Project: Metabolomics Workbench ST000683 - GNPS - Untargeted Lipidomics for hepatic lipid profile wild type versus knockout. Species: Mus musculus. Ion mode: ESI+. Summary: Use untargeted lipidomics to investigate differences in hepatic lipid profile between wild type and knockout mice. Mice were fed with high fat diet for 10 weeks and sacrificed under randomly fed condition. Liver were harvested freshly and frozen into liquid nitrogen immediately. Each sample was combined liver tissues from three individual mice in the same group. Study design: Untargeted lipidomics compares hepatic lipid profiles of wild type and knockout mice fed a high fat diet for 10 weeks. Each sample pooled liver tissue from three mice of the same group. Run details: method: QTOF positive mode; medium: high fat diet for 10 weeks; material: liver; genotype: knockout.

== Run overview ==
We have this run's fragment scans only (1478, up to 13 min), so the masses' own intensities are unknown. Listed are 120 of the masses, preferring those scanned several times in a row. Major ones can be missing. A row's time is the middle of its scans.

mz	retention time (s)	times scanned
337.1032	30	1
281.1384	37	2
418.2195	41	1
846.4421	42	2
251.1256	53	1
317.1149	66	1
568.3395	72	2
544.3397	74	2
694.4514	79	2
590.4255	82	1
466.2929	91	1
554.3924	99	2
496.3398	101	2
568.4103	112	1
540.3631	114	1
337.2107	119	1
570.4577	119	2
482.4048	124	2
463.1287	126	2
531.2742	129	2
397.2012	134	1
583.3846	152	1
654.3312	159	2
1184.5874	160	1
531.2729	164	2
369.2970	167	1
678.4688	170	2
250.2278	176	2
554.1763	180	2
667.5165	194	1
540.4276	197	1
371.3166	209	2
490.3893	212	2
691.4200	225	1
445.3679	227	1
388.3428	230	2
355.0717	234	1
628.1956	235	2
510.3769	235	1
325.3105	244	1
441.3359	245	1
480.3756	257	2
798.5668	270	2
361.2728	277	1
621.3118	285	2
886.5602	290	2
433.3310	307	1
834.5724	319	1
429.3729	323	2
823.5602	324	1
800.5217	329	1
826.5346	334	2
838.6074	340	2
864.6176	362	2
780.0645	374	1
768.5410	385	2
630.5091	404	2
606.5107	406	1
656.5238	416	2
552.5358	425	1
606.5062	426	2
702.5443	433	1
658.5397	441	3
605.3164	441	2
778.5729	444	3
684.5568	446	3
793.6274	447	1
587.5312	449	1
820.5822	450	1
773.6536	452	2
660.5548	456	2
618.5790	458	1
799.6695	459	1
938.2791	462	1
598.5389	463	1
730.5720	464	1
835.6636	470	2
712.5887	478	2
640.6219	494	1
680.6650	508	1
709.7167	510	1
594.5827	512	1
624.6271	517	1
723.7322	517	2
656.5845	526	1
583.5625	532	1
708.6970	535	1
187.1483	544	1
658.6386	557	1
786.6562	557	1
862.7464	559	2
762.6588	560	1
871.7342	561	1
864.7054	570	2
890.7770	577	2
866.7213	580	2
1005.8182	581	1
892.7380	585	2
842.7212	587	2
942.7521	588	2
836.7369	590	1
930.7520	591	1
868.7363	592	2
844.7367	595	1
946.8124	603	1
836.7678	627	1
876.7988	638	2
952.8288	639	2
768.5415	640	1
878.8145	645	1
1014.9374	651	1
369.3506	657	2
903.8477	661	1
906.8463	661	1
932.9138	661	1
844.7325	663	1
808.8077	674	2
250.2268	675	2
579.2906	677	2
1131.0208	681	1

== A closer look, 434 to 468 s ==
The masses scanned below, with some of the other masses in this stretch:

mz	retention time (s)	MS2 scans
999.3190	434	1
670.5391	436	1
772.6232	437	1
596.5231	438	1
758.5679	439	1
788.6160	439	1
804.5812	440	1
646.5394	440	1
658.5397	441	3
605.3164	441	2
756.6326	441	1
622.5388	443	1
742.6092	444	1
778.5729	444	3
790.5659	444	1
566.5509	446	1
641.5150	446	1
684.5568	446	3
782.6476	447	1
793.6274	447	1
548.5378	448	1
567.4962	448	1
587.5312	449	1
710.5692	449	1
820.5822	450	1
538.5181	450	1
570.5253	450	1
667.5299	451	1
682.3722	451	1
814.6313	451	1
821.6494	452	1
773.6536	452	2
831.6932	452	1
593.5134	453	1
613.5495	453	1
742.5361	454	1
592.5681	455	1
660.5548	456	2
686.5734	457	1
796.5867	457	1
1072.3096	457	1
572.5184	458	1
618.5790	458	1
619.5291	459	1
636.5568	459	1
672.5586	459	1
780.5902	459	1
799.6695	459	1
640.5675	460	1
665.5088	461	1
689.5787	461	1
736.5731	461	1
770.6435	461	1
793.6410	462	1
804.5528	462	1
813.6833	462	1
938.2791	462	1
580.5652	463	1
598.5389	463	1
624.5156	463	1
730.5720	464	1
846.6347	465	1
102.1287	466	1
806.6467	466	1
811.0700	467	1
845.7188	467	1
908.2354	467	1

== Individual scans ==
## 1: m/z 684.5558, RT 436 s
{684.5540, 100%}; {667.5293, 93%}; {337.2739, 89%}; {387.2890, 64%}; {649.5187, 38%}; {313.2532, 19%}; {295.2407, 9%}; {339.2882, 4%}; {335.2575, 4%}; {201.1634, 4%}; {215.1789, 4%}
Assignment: DG 18:2_22:5, C43H70O5, [M+NH4]+; diacylglycerol by its class-specific fragments. Double-bond positions are not determined.
Peaks: 684.5540: C43H74NO5+ (precursor); 667.5293: C43H71O5+ (NH3 lost); 649.5187: C43H69O4+ (H2O + NH3 lost); 387.2890: C25H39O3+; 339.2882: C21H39O3+; 337.2739: C21H37O3+; 335.2575: C21H35O3+; 313.2532: C22H33O+; 295.2407: C22H31+; 215.1789: C16H23+; 201.1634: C15H21+

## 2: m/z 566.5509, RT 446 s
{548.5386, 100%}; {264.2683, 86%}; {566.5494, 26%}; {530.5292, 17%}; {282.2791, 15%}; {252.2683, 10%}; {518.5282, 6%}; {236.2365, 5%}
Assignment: The fragments point to ceramide: Cer 18:1;O2/18:0, C36H71NO3, [M+H]+. Double-bond positions are not determined.
Peaks: 566.5494: C36H72NO3+ (precursor); 548.5386: C36H70NO2+ (H2O lost); 530.5292: C36H68NO+ (2 H2O lost); 518.5282: C35H68NO+ (CH4O2 lost); 282.2791: C18H36NO+; 264.2683: C18H34N+; 252.2683: C17H34N+; 236.2365: C16H30N+

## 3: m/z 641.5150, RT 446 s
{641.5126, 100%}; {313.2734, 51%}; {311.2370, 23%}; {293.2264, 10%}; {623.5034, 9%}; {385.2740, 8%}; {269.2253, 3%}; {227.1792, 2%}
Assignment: Ion C41H69O5+, likely [M+H]+ of C41H68O5; structure open. Class: Glycerolipids.
Peaks: 641.5126: C41H69O5+ (precursor); 623.5034: C41H67O4+ (H2O lost); 385.2740: C25H37O3+; 313.2734: C19H37O3+; 311.2370: C22H31O+; 293.2264: C22H29+; 269.2253: C20H29+; 227.1792: C17H23+

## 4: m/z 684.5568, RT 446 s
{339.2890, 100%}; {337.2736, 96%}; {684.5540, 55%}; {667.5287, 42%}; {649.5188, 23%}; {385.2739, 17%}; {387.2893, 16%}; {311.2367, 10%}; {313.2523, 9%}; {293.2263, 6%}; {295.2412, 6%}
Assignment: DG 40:7, C43H70O5, [M+NH4]+; diacylglycerol by its class-specific fragments.
Peaks: 684.5540: C43H74NO5+ (precursor); 667.5287: C43H71O5+ (NH3 lost); 649.5188: C43H69O4+ (H2O + NH3 lost); 387.2893: C25H39O3+; 385.2739: C25H37O3+; 339.2890: C21H39O3+; 337.2736: C21H37O3+; 313.2523: C22H33O+; 311.2367: C22H31O+; 295.2412: C22H31+; 293.2263: C22H29+

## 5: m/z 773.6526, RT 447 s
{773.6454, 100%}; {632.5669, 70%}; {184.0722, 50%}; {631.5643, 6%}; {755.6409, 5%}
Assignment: [M+H]+ of SM 39:1;O2, C44H89N2O6P (rule-based lipid annotation).
Peaks: 773.6454: C44H90N2O6P+ (precursor); 755.6409: C44H88N2O5P+ (H2O lost); 184.0722: C5H15NO4P+

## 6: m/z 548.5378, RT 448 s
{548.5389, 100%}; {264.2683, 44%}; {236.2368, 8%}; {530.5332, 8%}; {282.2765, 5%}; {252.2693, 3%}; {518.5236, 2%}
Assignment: Elutes with scan 2, and the two masses fit one molecule, C36H71NO3, as [M+H]+ there and [M+H-H2O]+ here. The ion is then C36H70NO2+.
Peaks: 548.5389: C36H70NO2+ (precursor); 530.5332: C36H68NO+ (H2O lost); 264.2683: C18H34N+; 252.2693: C17H34N+; 236.2368: C16H30N+

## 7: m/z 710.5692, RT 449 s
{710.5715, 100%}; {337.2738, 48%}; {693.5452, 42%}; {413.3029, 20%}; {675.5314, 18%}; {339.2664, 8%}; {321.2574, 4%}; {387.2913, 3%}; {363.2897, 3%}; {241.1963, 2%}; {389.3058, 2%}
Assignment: diacylglycerol; DG 18:2_24:6; C45H72O5; [M+NH4]+. Double-bond positions are not determined.
Peaks: 710.5715: C45H76NO5+ (precursor); 693.5452: C45H73O5+ (NH3 lost); 675.5314: C45H71O4+ (H2O + NH3 lost); 413.3029: C27H41O3+; 389.3058: C25H41O3+; 387.2913: C25H39O3+; 363.2897: C23H39O3+; 339.2664: C24H35O+; 337.2738: C21H37O3+; 321.2574: C24H33+; 241.1963: C18H25+

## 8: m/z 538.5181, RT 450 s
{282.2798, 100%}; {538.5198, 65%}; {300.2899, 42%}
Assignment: Ion C34H68NO3+, likely [M+H]+ of C34H67NO3; structure open. Class: Fatty Acyls.
Candidates for C34H67NO3 [M+H]+, with the chance of each: 0.28 2-(hexadecanoylamino)ethyl hexadecanoate, CCCCCCCCCCCCCCCC(=O)NCCOC(=O)CCCCCCCCCCCCCCC; 0.18 N-hexadecanoyl-N-(2-hydroxyethyl)hexadecanamide, CCCCCCCCCCCCCCCC(=O)N(CCO)C(=O)CCCCCCCCCCCCCCC; 0.04 2-(2-heptylnonanoylamino)ethyl 2-hexyldecanoate, CCCCCCCCC(CCCCCC)C(=O)OCCNC(=O)C(CCCCCCC)CCCCCCC; 0.50 not listed
Peaks: 538.5198: C34H68NO3+ (precursor); 300.2899: C18H38NO2+; 282.2798: C18H36NO+

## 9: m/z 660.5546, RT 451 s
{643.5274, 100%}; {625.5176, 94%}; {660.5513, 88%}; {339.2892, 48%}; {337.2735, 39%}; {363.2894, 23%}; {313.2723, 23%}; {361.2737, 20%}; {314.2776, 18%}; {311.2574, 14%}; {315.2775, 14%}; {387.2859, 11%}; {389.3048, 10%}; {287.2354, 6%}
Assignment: Lipid: DG 38:5 (C41H70O5, [M+NH4]+). Only the total of carbons and double bonds is known.
Peaks: 660.5513: C41H74NO5+ (precursor); 643.5274: C41H71O5+ (NH3 lost); 625.5176: C41H69O4+ (H2O + NH3 lost); 389.3048: C25H41O3+; 363.2894: C23H39O3+; 361.2737: C23H37O3+; 339.2892: C21H39O3+; 337.2735: C21H37O3+; 313.2723: C19H37O3+; 311.2574: C19H35O3+; 287.2354: C20H31O+

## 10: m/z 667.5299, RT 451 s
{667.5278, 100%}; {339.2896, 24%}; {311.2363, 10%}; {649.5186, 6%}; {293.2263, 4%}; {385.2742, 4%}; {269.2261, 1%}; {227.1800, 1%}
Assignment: This mass peaks at the same time as that of scan 1, and the two masses fit one molecule, C43H70O5, as [M+NH4]+ there and [M+H]+ here. So this ion is probably C43H71O5+.
Peaks: 667.5278: C43H71O5+ (precursor); 649.5186: C43H69O4+ (H2O lost); 385.2742: C25H37O3+; 339.2896: C21H39O3+; 311.2363: C22H31O+; 293.2263: C22H29+; 269.2261: C20H29+; 227.1800: C17H23+

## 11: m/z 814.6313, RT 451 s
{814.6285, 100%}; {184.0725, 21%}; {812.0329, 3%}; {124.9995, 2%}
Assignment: PC 38:2, C46H88NO8P, [M+H]+; phosphatidylcholine by its class-specific fragments. Only the total of carbons and double bonds is known.
Peaks: 814.6285: C46H89NO8P+ (precursor); 184.0725: C5H15NO4P+; 124.9995: C2H6O4P+

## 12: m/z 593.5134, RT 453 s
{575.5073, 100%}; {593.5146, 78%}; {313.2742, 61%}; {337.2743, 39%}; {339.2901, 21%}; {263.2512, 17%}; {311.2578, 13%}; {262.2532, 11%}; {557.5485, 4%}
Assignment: Ion C37H69O5+, likely [M+H]+ of C37H68O5; structure open. Class: Glycerolipids.
Peaks: 593.5146: C37H69O5+ (precursor); 575.5073: C37H67O4+ (H2O lost); 339.2901: C21H39O3+; 337.2743: C21H37O3+; 313.2742: C19H37O3+; 311.2578: C19H35O3+

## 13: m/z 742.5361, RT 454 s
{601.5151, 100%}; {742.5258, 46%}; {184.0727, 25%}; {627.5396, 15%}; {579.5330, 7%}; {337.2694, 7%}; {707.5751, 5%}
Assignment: Ion formula probably C41H77NO8P+. Class: Glycerophospholipids.
Peaks: 601.5151: C39H69O4+; 579.5330: C37H71O4+; 184.0727: C5H15NO4P+

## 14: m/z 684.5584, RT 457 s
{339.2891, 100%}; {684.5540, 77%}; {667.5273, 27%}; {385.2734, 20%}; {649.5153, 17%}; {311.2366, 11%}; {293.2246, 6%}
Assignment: [M+NH4]+ of DG 18:1_22:6, C43H70O5 (rule-based lipid annotation). Chain lengths come from the fragments; sn-positions and double-bond positions are open.
Peaks: 684.5540: C43H74NO5+ (precursor); 667.5273: C43H71O5+ (NH3 lost); 649.5153: C43H69O4+ (H2O + NH3 lost); 385.2734: C25H37O3+; 339.2891: C21H39O3+; 311.2366: C22H31O+; 293.2246: C22H29+

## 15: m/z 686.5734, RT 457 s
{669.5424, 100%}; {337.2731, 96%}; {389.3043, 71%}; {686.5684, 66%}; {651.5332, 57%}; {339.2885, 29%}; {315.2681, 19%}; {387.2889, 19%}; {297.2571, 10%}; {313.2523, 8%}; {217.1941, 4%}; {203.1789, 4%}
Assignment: [M+NH4]+ of DG 18:2_22:4, C43H72O5 (rule-based lipid annotation).
Peaks: 686.5684: C43H76NO5+ (precursor); 669.5424: C43H73O5+ (NH3 lost); 651.5332: C43H71O4+ (H2O + NH3 lost); 389.3043: C25H41O3+; 387.2889: C25H39O3+; 339.2885: C21H39O3+; 337.2731: C21H37O3+; 315.2681: C22H35O+; 313.2523: C22H33O+; 297.2571: C22H33+; 217.1941: C16H25+; 203.1789: C15H23+

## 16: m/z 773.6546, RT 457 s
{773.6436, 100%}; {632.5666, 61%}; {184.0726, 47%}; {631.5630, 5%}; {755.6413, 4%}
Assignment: Level 3: SM 39:1;O2 | C44H89N2O6P | [M+H]+. Sum composition; the individual chains are not resolved.
Peaks: 773.6436: C44H90N2O6P+ (precursor); 755.6413: C44H88N2O5P+ (H2O lost); 184.0726: C5H15NO4P+

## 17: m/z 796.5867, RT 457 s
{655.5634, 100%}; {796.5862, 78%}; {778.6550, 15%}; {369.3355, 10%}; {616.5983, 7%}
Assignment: phosphatidylethanolamine; PE 40:4; C45H82NO8P; [M+H]+.
Peaks: 796.5862: C45H83NO8P+ (precursor); 655.5634: C43H75O4+; 369.3355: C23H45O3+

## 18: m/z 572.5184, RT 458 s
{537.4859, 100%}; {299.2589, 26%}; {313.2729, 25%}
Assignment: Ion formula probably C34H70NO5+.
Peaks: 537.4859: C34H65O4+ (H2O + NH3 lost); 313.2729: C19H37O3+; 299.2589: C18H35O3+

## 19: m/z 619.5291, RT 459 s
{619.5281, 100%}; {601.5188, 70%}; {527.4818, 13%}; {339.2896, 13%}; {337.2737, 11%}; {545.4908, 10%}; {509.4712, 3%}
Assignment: Ion C39H71O5+, likely [M+H]+ of C39H70O5; structure open. Class: Glycerolipids.
Peaks: 619.5281: C39H71O5+ (precursor); 601.5188: C39H69O4+ (H2O lost); 545.4908: C36H65O3+ (C3H6O2 lost); 527.4818: C36H63O2+ (C3H8O3 lost); 509.4712: C36H61O+; 339.2896: C21H39O3+; 337.2737: C21H37O3+

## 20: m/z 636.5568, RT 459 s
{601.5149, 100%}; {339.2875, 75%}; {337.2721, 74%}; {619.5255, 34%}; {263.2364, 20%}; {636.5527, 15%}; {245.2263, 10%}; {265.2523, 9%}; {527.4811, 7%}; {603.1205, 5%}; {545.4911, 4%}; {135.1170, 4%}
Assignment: Appears at about the same time as scan 19, and the two masses fit one molecule, C39H70O5, as [M+H]+ there and [M+NH4]+ here. Level 3: DG 18:1_18:2 | C39H70O5 | [M+NH4]+. Chain lengths come from the fragments; sn-positions and double-bond positions are open.
Peaks: 636.5527: C39H74NO5+ (precursor); 619.5255: C39H71O5+ (NH3 lost); 601.5149: C39H69O4+ (H2O + NH3 lost); 545.4911: C36H65O3+ (C3H9NO2 lost); 527.4811: C36H63O2+; 339.2875: C21H39O3+; 337.2721: C21H37O3+; 265.2523: C18H33O+; 263.2364: C18H31O+; 245.2263: C18H29+; 135.1170: C10H15+

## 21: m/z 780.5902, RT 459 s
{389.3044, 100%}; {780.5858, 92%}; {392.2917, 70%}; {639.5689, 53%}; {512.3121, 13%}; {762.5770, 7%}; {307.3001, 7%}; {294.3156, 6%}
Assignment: A weak lead: PE O-40:5, C45H82NO7P, [M+H]+.
Peaks: 780.5858: C45H83NO7P+ (precursor); 762.5770: C45H81NO6P+ (H2O lost); 639.5689: C43H75O3+; 512.3121: C27H47NO6P+; 389.3044: C25H41O3+; 307.3001: C21H39O+; 294.3156: C20H40N+

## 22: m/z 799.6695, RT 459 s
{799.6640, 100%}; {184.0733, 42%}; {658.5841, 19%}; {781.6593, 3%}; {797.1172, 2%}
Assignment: sphingomyelin; SM 41:2;O2; C46H91N2O6P; [M+H]+. Only the total of carbons and double bonds is known.
Peaks: 799.6640: C46H92N2O6P+ (precursor); 781.6593: C46H90N2O5P+ (H2O lost); 184.0733: C5H15NO4P+

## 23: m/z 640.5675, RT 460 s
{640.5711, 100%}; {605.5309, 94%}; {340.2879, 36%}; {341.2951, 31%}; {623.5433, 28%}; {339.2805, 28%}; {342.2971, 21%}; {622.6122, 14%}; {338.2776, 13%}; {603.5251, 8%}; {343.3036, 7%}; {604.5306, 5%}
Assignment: Losses from the precursor: NH3 to 623.5433, H2O + NH3 to 605.5309. No confident formula. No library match.

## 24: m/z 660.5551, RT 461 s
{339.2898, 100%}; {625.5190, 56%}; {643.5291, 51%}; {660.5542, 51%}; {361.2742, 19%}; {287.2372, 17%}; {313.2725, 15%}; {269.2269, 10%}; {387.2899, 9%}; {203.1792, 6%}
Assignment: Level 3: DG 38:5 | C41H70O5 | [M+NH4]+. Only the total of carbons and double bonds is known.
Peaks: 660.5542: C41H74NO5+ (precursor); 643.5291: C41H71O5+ (NH3 lost); 625.5190: C41H69O4+ (H2O + NH3 lost); 387.2899: C25H39O3+; 361.2742: C23H37O3+; 339.2898: C21H39O3+; 313.2725: C19H37O3+; 287.2372: C20H31O+; 269.2269: C20H29+; 203.1792: C15H23+

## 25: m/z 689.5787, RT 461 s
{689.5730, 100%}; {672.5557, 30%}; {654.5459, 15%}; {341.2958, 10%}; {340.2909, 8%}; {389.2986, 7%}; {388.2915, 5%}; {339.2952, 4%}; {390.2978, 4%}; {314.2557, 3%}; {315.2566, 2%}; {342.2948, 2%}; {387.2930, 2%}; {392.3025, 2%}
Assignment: Losses from the precursor: NH3 to 672.5557, H2O + NH3 to 654.5459. No confident formula. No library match.

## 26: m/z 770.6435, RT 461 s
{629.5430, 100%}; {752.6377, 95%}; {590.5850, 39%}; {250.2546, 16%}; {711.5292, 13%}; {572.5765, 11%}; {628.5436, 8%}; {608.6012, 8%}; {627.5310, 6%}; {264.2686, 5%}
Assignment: Composition C45H88NO8+; not identified further.
Peaks: 752.6377: C45H86NO7+ (H2O lost); 608.6012: C39H78NO3+; 590.5850: C39H76NO2+; 572.5765: C39H74NO+; 264.2686: C18H34N+; 250.2546: C17H32N+

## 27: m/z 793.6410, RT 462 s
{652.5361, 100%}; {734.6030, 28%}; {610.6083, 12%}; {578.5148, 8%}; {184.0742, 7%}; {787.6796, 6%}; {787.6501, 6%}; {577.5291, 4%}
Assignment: A weak lead: PC 35:0, C43H86NO8P, [M+NH4]+.
Peaks: 734.6030: C41H85NO7P+ (C2H5NO lost); 577.5291: C34H74O4P+

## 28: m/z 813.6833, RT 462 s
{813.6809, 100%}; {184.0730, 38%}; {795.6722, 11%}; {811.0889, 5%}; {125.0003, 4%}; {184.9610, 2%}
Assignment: Lipid: SM 42:2;O2 (C47H93N2O6P, [M+H]+). Only the total of carbons and double bonds is known.
Peaks: 813.6809: C47H94N2O6P+ (precursor); 795.6722: C47H92N2O5P+ (H2O lost); 184.0730: C5H15NO4P+; 125.0003: C2H6O4P+

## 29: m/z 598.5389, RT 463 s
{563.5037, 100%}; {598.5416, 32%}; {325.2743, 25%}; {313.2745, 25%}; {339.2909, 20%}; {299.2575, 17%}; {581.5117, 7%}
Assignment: diacylglycerol; DG 33:1; C36H68O5; [M+NH4]+. Only the total of carbons and double bonds is known.
Peaks: 598.5416: C36H72NO5+ (precursor); 581.5117: C36H69O5+ (NH3 lost); 563.5037: C36H67O4+ (H2O + NH3 lost); 339.2909: C21H39O3+; 325.2743: C20H37O3+; 313.2745: C19H37O3+; 299.2575: C18H35O3+

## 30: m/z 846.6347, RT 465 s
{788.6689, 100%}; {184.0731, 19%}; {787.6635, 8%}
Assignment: Ion formula probably C48H90NNaO7P+. This ion alone may not settle the call. Some main peaks are unassigned, so the spectrum may be mixed.

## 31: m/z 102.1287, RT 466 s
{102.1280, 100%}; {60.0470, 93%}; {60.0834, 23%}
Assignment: Ion formula probably C6H16N+.

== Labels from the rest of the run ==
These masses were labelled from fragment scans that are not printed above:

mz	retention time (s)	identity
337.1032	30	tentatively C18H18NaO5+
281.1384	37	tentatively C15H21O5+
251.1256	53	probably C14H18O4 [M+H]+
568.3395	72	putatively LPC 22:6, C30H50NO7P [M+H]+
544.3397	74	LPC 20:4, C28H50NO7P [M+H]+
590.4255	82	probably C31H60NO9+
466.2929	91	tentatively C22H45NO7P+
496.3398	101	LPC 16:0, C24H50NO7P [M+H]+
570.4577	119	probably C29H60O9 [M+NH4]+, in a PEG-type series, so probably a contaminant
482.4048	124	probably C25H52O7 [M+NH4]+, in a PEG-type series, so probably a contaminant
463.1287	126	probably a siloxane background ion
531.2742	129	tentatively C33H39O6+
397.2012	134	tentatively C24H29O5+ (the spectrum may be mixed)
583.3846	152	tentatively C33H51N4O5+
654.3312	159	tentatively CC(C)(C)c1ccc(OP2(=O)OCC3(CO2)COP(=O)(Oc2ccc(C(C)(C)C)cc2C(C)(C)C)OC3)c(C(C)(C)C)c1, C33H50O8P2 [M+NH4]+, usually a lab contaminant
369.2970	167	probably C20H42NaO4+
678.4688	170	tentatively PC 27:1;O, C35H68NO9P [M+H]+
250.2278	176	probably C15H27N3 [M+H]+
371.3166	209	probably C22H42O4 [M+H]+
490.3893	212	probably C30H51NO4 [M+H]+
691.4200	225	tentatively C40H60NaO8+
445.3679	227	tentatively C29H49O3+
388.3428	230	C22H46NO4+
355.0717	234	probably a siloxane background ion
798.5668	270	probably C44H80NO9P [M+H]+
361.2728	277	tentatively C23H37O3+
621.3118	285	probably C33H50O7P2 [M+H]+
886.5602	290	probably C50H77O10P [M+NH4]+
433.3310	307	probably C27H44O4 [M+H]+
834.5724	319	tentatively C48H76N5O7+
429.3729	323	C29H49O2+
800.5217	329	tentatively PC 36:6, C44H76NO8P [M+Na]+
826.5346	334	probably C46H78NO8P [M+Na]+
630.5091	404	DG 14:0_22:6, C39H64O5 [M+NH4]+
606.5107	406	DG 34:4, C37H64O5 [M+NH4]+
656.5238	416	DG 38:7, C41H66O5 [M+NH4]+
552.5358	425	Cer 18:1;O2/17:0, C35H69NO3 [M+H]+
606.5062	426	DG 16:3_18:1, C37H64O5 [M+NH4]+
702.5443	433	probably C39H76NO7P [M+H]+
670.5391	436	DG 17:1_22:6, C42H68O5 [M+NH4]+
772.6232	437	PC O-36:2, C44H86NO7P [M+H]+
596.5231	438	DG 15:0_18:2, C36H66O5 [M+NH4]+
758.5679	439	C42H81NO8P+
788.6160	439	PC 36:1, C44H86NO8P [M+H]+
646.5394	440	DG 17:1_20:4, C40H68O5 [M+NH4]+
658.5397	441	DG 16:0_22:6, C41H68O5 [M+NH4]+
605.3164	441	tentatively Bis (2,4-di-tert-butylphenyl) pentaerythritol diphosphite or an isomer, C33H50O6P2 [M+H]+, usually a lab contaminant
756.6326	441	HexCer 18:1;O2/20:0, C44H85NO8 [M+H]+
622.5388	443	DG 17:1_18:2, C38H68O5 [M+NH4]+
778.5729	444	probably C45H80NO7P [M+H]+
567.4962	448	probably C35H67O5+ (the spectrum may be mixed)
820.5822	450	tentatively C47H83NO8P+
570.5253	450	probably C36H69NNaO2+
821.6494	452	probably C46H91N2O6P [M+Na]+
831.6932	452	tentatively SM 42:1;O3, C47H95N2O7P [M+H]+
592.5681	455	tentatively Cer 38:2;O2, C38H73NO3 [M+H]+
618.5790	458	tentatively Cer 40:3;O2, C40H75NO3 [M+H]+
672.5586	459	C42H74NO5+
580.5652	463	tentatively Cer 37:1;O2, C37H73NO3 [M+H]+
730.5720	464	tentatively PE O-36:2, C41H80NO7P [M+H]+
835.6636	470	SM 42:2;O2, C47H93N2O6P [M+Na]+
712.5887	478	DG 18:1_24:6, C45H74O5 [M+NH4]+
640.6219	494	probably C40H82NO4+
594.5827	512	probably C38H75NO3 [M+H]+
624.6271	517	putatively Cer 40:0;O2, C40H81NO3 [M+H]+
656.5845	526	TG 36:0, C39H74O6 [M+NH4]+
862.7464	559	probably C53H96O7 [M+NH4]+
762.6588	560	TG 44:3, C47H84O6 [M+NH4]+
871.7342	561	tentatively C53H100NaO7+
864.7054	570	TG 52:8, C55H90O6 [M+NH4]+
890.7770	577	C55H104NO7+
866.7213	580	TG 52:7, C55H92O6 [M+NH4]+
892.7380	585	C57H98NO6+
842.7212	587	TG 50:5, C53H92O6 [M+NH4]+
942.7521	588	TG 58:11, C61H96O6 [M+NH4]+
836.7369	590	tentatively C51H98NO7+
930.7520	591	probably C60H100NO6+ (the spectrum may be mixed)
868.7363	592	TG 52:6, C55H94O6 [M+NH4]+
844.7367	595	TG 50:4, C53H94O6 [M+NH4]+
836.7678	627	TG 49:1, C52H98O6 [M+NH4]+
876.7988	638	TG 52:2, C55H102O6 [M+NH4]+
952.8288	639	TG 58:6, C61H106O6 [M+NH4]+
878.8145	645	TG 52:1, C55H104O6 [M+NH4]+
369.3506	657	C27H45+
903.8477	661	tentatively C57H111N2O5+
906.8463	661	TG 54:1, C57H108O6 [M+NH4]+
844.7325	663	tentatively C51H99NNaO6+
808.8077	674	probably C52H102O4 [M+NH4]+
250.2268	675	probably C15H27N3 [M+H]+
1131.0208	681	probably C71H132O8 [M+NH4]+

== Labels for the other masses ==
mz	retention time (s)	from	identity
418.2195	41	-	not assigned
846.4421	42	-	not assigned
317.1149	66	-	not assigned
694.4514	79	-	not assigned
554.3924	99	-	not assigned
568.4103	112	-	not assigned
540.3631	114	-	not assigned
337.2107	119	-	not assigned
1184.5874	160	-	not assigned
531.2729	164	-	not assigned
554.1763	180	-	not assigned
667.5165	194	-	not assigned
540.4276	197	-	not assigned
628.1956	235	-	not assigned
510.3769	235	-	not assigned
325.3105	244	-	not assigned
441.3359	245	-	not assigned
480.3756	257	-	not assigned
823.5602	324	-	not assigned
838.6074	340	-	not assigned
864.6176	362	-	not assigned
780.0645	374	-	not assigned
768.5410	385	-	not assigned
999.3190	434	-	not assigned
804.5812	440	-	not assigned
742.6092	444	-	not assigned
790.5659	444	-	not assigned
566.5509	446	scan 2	Cer 18:1;O2/18:0, C36H71NO3 [M+H]+
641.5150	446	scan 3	probably C41H68O5 [M+H]+
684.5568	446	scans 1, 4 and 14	DG 18:2_22:5, C43H70O5 [M+NH4]+
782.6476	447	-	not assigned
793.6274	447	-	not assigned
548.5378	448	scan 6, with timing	probably [M+H-H2O]+ of the molecule that gives 566.5509 (Cer 18:1;O2/18:0)
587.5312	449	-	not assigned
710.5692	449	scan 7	DG 18:2_24:6, C45H72O5 [M+NH4]+
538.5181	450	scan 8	probably C34H67NO3 [M+H]+
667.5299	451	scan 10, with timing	probably [M+H]+ of the molecule that gives 684.5568 (DG 18:2_22:5)
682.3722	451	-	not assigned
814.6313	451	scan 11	PC 38:2, C46H88NO8P [M+H]+
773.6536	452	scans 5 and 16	SM 39:1;O2, C44H89N2O6P [M+H]+
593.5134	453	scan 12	probably C37H68O5 [M+H]+
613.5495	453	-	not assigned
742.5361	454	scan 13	tentatively C41H77NO8P+
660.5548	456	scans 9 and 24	DG 38:5, C41H70O5 [M+NH4]+
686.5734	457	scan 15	DG 18:2_22:4, C43H72O5 [M+NH4]+
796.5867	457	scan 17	PE 40:4, C45H82NO8P [M+H]+
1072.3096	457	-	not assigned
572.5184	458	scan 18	tentatively C34H70NO5+
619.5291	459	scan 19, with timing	probably [M+H]+ of the molecule that gives 636.5568 (DG 18:1_18:2)
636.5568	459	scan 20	DG 18:1_18:2, C39H70O5 [M+NH4]+
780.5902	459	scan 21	tentatively PE O-40:5, C45H82NO7P [M+H]+
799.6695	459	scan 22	SM 41:2;O2, C46H91N2O6P [M+H]+
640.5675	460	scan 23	not assigned
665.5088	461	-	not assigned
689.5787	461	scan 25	not assigned
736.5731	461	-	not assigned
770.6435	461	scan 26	C45H88NO8+
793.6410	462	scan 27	tentatively PC 35:0, C43H86NO8P [M+NH4]+
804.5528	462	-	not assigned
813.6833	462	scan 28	SM 42:2;O2, C47H93N2O6P [M+H]+
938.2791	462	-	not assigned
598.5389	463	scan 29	DG 33:1, C36H68O5 [M+NH4]+
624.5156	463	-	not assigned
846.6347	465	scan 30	tentatively C48H90NNaO7P+ (the spectrum may be mixed)
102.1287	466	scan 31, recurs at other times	tentatively C6H16N+ (perhaps background, or a peak's tail)
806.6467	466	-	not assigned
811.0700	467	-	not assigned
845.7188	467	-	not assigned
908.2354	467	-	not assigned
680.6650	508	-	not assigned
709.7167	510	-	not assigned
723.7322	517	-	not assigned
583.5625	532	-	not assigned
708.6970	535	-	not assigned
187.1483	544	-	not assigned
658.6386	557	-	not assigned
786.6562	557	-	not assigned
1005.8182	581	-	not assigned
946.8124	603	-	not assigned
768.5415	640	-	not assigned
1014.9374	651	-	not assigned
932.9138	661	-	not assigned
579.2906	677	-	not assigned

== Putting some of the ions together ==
- At 446 s, 2 masses probably come from one molecule, Cer 18:1;O2/18:0 (C36H71NO3): 566.5509 [M+H]+ and 548.5378 [M+H-H2O]+.
- At 446 s, 2 masses probably come from one molecule, DG 18:2_22:5 (C43H70O5): 684.5568 [M+NH4]+ and 667.5299 [M+H]+.
- At 459 s, 2 masses probably come from one molecule, DG 18:1_18:2 (C39H70O5): 636.5568 [M+NH4]+ and 619.5291 [M+H]+.